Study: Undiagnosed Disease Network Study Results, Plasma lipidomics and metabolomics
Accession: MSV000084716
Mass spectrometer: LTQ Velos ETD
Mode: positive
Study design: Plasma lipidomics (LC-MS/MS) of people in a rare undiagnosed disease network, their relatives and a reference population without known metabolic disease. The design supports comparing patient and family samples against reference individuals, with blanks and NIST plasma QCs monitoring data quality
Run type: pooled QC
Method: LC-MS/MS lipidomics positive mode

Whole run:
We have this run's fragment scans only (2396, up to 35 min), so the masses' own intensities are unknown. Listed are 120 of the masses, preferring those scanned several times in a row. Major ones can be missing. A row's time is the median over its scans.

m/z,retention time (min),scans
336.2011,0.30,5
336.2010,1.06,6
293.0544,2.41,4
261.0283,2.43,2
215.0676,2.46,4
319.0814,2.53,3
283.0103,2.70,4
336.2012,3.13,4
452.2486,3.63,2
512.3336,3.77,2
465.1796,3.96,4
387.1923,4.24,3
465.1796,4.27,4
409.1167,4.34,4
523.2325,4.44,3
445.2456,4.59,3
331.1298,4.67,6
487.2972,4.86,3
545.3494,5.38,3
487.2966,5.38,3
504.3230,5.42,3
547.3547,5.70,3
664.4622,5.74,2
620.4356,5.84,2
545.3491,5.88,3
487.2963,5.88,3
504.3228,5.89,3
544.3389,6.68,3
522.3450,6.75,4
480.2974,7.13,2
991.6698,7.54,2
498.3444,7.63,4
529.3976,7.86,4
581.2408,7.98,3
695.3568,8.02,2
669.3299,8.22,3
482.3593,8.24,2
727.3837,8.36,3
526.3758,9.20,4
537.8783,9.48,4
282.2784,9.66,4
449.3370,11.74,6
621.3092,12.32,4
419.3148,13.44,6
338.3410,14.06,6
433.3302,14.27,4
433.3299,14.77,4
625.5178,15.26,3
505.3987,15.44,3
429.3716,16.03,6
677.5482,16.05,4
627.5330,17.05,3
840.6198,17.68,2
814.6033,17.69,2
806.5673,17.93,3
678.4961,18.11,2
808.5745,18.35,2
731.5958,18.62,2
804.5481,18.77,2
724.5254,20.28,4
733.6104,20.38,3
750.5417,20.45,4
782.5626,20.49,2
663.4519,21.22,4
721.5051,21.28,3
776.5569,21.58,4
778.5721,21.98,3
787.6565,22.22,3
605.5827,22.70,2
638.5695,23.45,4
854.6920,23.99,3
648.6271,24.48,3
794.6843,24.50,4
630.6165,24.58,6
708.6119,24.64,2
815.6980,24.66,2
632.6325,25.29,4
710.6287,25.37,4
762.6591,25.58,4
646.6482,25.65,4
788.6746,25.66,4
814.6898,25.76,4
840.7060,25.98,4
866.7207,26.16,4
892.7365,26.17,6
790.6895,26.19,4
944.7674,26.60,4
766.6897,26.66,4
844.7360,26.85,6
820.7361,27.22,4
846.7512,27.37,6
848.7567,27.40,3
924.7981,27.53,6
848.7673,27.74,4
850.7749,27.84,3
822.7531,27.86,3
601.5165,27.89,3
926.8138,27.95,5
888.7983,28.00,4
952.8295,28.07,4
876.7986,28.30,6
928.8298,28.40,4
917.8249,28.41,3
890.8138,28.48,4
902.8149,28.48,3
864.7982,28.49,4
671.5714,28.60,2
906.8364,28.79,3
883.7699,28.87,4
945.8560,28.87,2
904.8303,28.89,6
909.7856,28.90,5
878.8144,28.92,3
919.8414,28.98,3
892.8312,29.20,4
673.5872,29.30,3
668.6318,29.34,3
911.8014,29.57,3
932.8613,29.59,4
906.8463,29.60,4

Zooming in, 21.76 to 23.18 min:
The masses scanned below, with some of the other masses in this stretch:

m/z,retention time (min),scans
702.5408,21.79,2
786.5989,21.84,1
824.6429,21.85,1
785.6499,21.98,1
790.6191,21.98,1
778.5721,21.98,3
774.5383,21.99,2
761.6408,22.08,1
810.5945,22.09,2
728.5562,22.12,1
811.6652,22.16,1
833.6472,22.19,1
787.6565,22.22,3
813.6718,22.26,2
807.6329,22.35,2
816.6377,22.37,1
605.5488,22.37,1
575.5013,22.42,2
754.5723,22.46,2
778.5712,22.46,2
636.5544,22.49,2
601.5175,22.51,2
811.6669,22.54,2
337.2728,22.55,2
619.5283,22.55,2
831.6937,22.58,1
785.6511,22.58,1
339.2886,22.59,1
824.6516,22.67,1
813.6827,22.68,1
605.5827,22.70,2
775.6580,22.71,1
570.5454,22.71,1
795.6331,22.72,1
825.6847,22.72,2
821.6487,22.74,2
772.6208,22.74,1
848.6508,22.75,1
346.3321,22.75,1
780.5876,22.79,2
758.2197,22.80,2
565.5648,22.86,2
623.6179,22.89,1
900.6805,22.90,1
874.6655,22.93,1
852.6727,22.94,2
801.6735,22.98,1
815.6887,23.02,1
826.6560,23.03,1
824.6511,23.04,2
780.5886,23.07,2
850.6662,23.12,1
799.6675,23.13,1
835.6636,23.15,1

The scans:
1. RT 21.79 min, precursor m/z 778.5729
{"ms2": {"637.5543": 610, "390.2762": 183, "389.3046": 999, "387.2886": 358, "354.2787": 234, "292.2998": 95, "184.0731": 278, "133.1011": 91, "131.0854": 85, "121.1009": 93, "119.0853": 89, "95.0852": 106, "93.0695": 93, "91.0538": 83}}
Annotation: Ion formula C45H81NO7P+; adduct and structure open. Class: Glycerophospholipids.
Assigned peaks: m/z 91.0538 C7H7+ | m/z 93.0695 C7H9+ | m/z 95.0852 C7H11+ | m/z 119.0853 C9H11+ | m/z 121.1009 C9H13+ | m/z 131.0854 C10H11+ | m/z 133.1011 C10H13+ | m/z 184.0731 C5H15NO4P+ | m/z 292.2998 C20H38N+ | m/z 354.2787 C24H36NO+ | m/z 387.2886 C25H39O3+ | m/z 389.3046 C25H41O3+ | m/z 390.2762 C20H41NO4P+ | m/z 637.5543 C43H73O3+

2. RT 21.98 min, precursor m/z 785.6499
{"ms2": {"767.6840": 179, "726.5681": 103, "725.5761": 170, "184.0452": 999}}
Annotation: Best ion formula, uncertain: C45H90N2O6P+. This scan alone may not settle the call.

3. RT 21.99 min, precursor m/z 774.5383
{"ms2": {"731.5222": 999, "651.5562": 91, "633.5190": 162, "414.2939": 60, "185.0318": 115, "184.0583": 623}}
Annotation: Likely the lipid PE O-38:5 (C43H78NO7P, [M+Na]+). This scan alone may not settle the call.
Assigned peaks: m/z 184.0583 C6H11NNaO4+ | m/z 633.5190 C41H70NaO3+

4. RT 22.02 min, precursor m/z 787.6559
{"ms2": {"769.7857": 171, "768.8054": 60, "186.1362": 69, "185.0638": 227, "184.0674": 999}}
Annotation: Best ion formula, uncertain: C45H90N2O6P+. What was isolated is the M+2 isotope of that ion.

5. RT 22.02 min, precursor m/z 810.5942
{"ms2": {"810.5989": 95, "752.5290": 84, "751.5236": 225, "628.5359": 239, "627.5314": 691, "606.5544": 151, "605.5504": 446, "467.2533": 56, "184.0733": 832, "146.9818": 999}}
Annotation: Best ion formula, uncertain: C44H86NNaO8P+. This scan alone may not settle the call.
Assigned peaks: m/z 146.9818 C2H5NaO4P+ | m/z 467.2533 C23H41NaO6P+ | m/z 605.5504 C39H73O4+ | m/z 751.5236 C41H77NaO8P+ (loss of C3H9N) | m/z 810.5989 C44H86NNaO8P+ precursor

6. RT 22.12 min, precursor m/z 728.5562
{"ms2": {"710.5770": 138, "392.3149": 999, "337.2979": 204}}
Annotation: Tentatively the lipid PE 36:1 (C41H80NO8P, [M+H-H2O]+).
Assigned peaks: m/z 392.3149 C24H42NO3+

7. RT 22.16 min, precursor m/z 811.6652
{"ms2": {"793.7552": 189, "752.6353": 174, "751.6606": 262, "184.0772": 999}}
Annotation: Best ion formula, uncertain: C47H92N2O6P+. This scan alone may not settle the call.

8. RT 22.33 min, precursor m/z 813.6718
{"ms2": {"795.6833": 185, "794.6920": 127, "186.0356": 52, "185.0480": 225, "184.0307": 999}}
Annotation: Tentatively the lipid SM 42:3;O2 (C47H91N2O6P, [M+H]+). What was isolated is the M+2 isotope of that ion.

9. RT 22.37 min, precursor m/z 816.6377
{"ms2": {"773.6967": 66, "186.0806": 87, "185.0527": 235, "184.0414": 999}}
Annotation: Best ion formula, uncertain: C46H89NO8P+. What was isolated is the M+2 isotope of that ion.

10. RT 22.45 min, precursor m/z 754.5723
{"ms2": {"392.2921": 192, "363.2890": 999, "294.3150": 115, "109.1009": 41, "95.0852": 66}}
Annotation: Ion formula C43H81NO7P+; adduct and structure open. Class: Glycerophospholipids.
Assigned peaks: m/z 95.0852 C7H11+ | m/z 109.1009 C8H13+ | m/z 294.3150 C20H40N+ | m/z 363.2890 C23H39O3+ | m/z 392.2921 C20H43NO4P+

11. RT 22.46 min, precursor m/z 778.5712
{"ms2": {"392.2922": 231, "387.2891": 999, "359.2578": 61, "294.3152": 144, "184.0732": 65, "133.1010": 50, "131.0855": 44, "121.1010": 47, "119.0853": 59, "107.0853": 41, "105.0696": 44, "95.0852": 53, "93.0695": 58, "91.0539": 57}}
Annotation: Ion formula C45H81NO7P+; adduct and structure open. Class: Glycerophospholipids.
Assigned peaks: m/z 91.0539 C7H7+ | m/z 93.0695 C7H9+ | m/z 95.0852 C7H11+ | m/z 105.0696 C8H9+ | m/z 107.0853 C8H11+ | m/z 119.0853 C9H11+ | m/z 121.1010 C9H13+ | m/z 131.0855 C10H11+ | m/z 133.1010 C10H13+ | m/z 184.0732 C5H15NO4P+ | m/z 294.3152 C20H40N+ | m/z 359.2578 C23H35O3+ | m/z 387.2891 C25H39O3+

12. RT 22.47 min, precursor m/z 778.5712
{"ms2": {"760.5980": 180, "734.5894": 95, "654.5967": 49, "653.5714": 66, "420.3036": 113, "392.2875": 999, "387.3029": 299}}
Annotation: Best ion formula, uncertain: C45H81NO7P+. This scan alone may not settle the call.

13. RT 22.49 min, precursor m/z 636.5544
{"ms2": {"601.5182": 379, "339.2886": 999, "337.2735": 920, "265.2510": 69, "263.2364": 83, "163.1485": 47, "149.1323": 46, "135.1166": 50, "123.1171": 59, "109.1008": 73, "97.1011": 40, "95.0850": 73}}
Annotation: DG 18:1_18:2, C39H70O5, [M+NH4]+; diacylglycerol by its class-specific fragments.
Assigned peaks: m/z 95.0850 C7H11+ | m/z 97.1011 C7H13+ | m/z 109.1008 C8H13+ | m/z 123.1171 C9H15+ | m/z 135.1166 C10H15+ | m/z 149.1323 C11H17+ | m/z 163.1485 C12H19+ | m/z 263.2364 C18H31O+ | m/z 265.2510 C18H33O+ | m/z 337.2735 C21H37O3+ | m/z 339.2886 C21H39O3+ | m/z 601.5182 C39H69O4+ (loss of H2O + NH3)

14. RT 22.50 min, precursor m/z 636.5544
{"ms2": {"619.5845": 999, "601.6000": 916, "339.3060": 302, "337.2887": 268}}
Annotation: Reads as inorganic or metal-containing ion.

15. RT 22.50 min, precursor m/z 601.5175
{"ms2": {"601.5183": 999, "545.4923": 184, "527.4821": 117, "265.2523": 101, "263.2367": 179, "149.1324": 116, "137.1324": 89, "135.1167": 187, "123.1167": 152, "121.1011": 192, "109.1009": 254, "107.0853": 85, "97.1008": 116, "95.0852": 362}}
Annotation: Elutes with scan 13, and together they fit one molecule, C39H70O5, as [M+NH4]+ there and [M+H-H2O]+ here. The ion is then C39H69O4+.
Assigned peaks: m/z 95.0852 C7H11+ | m/z 97.1008 C7H13+ | m/z 107.0853 C8H11+ | m/z 109.1009 C8H13+ | m/z 121.1011 C9H13+ | m/z 123.1167 C9H15+ | m/z 135.1167 C10H15+ | m/z 137.1324 C10H17+ | m/z 149.1324 C11H17+ | m/z 263.2367 C18H31O+ | m/z 265.2523 C18H33O+ | m/z 527.4821 C36H63O2+ (loss of C3H6O2) | m/z 545.4923 C36H65O3+ (loss of C3H4O) | m/z 601.5183 C39H69O4+ precursor

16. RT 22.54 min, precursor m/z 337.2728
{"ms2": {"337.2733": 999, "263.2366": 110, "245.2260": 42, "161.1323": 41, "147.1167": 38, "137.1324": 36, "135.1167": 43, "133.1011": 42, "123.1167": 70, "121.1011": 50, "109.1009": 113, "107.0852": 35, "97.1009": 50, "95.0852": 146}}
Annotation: Ion formula C21H37O3+; adduct and structure open.
Assigned peaks: m/z 95.0852 C7H11+ | m/z 97.1009 C7H13+ | m/z 107.0852 C8H11+ | m/z 109.1009 C8H13+ | m/z 121.1011 C9H13+ | m/z 123.1167 C9H15+ | m/z 133.1011 C10H13+ | m/z 135.1167 C10H15+ | m/z 137.1324 C10H17+ | m/z 147.1167 C11H15+ | m/z 161.1323 C12H17+ | m/z 245.2260 C18H29+ (loss of C3H8O3) | m/z 263.2366 C18H31O+ (loss of C3H6O2) | m/z 337.2733 C21H37O3+ precursor

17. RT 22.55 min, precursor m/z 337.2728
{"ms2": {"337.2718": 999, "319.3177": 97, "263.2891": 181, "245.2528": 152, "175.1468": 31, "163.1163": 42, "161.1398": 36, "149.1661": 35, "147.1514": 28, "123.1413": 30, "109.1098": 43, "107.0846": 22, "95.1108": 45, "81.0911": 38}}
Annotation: Best ion formula, uncertain: C21H37O3+.

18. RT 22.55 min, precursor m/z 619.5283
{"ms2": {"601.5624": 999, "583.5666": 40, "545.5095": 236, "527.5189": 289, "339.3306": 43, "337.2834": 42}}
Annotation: Comes out with scan 13, and together they fit one molecule, C39H70O5, as [M+NH4]+ there and [M+H]+ here. From this scan alone: Reads as inorganic or metal-containing ion.

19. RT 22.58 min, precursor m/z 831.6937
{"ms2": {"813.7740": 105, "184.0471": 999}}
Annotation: C47H96N2O7P+; most likely C47H95N2O7P as [M+H]+. No structure assigned. This scan alone may not settle the call.
Assigned peaks: m/z 184.0471 C7H8N2O4+•

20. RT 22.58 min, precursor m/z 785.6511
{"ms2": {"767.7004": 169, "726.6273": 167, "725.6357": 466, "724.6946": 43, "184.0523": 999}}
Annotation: Likely the lipid SM 40:2;O2 (C45H89N2O6P, [M+H]+).

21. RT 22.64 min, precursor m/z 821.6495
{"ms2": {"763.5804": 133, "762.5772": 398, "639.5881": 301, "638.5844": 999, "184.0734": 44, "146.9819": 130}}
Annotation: C46H91N2NaO6P+; most likely C46H91N2O6P as [M+Na]+. No structure assigned. Class: Sphingolipids.
Assigned peaks: m/z 146.9819 C2H5NaO4P+ | m/z 762.5772 C43H82NNaO6P+ (loss of C3H9N)

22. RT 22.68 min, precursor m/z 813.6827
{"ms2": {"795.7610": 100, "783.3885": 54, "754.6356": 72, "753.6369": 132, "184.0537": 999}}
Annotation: Ion formula C47H94N2O6P+; adduct and structure open. This scan alone may not settle the call.

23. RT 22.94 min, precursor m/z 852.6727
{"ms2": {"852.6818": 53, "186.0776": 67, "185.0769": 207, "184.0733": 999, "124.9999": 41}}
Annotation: Likely the lipid PC O-42:5 (C50H92NO7P, [M+H]+). What was isolated is the M+2 isotope of that ion.

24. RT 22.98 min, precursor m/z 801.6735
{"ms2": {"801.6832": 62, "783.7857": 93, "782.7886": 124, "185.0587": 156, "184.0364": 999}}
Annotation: Tentatively the lipid SM 41:2;O2 (C46H91N2O6P, [M+H]+). What was isolated is the M+2 isotope of that ion.

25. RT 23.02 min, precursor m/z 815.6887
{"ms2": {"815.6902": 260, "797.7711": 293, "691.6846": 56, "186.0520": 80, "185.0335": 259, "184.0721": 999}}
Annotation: Likely the lipid SM 42:2;O2 (C47H93N2O6P, [M+H]+). What was isolated is the M+2 isotope of that ion.

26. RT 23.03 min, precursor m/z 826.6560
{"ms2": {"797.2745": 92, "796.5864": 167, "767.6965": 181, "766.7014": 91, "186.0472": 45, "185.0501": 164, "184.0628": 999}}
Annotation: Best ion formula, uncertain: C48H91NO7P+. What was isolated is the M+2 isotope of that ion.

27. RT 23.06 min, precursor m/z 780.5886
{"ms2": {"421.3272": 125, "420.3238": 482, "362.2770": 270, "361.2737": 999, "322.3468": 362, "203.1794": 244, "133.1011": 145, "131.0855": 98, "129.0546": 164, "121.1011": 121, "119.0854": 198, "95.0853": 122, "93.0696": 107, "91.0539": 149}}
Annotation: Ion formula C45H83NO7P+; adduct and structure open.
Assigned peaks: m/z 91.0539 C7H7+ | m/z 93.0696 C7H9+ | m/z 95.0853 C7H11+ | m/z 119.0854 C9H11+ | m/z 121.1011 C9H13+ | m/z 129.0546 C6H9O3+ | m/z 131.0855 C10H11+ | m/z 133.1011 C10H13+ | m/z 203.1794 C15H23+ | m/z 322.3468 C22H44N+ | m/z 361.2737 C23H37O3+

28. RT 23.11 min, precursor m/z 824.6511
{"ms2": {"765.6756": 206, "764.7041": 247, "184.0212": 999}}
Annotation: Best ion formula, uncertain: C48H91NO7P+. This scan alone may not settle the call. Some main peaks are unassigned, so the spectrum may be mixed.

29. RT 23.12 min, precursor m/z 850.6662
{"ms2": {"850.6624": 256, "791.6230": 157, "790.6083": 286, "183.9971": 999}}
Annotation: Best ion formula, uncertain: C50H93NO7P+. This scan alone may not settle the call. Some main peaks are unassigned, so the spectrum may be mixed.

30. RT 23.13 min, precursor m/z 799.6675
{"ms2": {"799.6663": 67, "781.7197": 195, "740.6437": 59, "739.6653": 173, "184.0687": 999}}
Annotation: Best ion formula, uncertain: C46H92N2O6P+.

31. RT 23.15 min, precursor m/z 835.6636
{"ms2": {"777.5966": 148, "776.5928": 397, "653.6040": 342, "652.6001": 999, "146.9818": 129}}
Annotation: C47H93N2NaO6P+; most likely C47H93N2O6P as [M+Na]+. No structure assigned. Class: Sphingolipids.
Assigned peaks: m/z 146.9818 C2H5NaO4P+ | m/z 776.5928 C44H84NNaO6P+ (loss of C3H9N)

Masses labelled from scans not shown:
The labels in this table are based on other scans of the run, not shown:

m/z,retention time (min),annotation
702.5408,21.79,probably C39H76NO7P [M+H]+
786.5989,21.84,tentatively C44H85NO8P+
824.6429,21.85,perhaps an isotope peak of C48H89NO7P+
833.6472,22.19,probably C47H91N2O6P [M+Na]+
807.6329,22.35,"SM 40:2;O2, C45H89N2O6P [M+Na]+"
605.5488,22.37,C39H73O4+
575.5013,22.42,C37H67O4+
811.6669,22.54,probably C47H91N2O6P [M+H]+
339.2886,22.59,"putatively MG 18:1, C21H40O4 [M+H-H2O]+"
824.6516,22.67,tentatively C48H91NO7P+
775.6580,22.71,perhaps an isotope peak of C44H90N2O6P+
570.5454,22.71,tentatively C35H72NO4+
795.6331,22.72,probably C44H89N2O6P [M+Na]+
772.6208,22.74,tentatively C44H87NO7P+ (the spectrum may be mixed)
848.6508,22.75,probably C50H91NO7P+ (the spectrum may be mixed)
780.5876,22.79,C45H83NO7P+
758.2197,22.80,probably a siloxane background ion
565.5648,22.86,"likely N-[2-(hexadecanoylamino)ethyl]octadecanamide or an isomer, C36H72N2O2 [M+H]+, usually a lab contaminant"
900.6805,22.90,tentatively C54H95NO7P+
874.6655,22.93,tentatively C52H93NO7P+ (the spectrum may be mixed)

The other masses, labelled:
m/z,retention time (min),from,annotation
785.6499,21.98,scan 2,tentatively C45H90N2O6P+
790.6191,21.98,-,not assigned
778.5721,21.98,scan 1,C45H81NO7P+
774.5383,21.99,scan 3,"likely PE O-38:5, C43H78NO7P [M+Na]+"
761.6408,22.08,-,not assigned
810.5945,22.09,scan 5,tentatively C44H86NNaO8P+
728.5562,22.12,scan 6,"tentatively PE 36:1, C41H80NO8P [M+H-H2O]+"
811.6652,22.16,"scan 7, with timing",probably [M+H]+ of the molecule that gives 833.6472 (C47H91N2O6P)
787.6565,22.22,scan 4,perhaps an isotope peak of C45H90N2O6P+
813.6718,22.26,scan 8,perhaps an isotope peak of C47H92N2O6P+
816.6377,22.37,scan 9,perhaps an isotope peak of C46H89NO8P+
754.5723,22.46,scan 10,C43H81NO7P+
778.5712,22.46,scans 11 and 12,C45H81NO7P+
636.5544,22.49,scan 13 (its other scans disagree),"DG 18:1_18:2, C39H70O5 [M+NH4]+"
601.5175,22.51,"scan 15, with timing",probably [M+H-H2O]+ of the molecule that gives 636.5544 (DG 18:1_18:2)
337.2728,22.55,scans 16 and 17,C21H37O3+
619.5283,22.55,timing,probably [M+H]+ of the molecule that gives 636.5544 (DG 18:1_18:2)
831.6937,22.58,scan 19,probably C47H95N2O7P [M+H]+
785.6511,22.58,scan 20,"likely SM 40:2;O2, C45H89N2O6P [M+H]+"
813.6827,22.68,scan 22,probably C47H94N2O6P+
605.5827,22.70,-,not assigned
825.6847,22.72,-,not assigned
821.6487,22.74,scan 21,probably C46H91N2O6P [M+Na]+
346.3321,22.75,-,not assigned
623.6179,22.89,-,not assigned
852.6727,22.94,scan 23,perhaps an isotope peak of C50H93NO7P+
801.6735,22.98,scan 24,perhaps an isotope peak of C46H92N2O6P+
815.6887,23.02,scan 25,perhaps an isotope peak of C47H94N2O6P+
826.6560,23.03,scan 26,perhaps an isotope peak of C48H91NO7P+
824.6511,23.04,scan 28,tentatively C48H91NO7P+ (the spectrum may be mixed)
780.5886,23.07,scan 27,C45H83NO7P+
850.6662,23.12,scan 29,tentatively C50H93NO7P+ (the spectrum may be mixed)
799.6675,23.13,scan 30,tentatively C46H92N2O6P+
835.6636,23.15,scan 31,probably C47H93N2O6P [M+Na]+

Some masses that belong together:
- At 22.19 min, 2 masses probably come from one molecule, C47H91N2O6P: 833.6472 [M+Na]+ and 811.6652 [M+H]+.
- At 22.49 min, 3 masses probably come from one molecule, DG 18:1_18:2 (C39H70O5): 636.5544 [M+NH4]+, 619.5283 [M+H]+ and 601.5175 [M+H-H2O]+.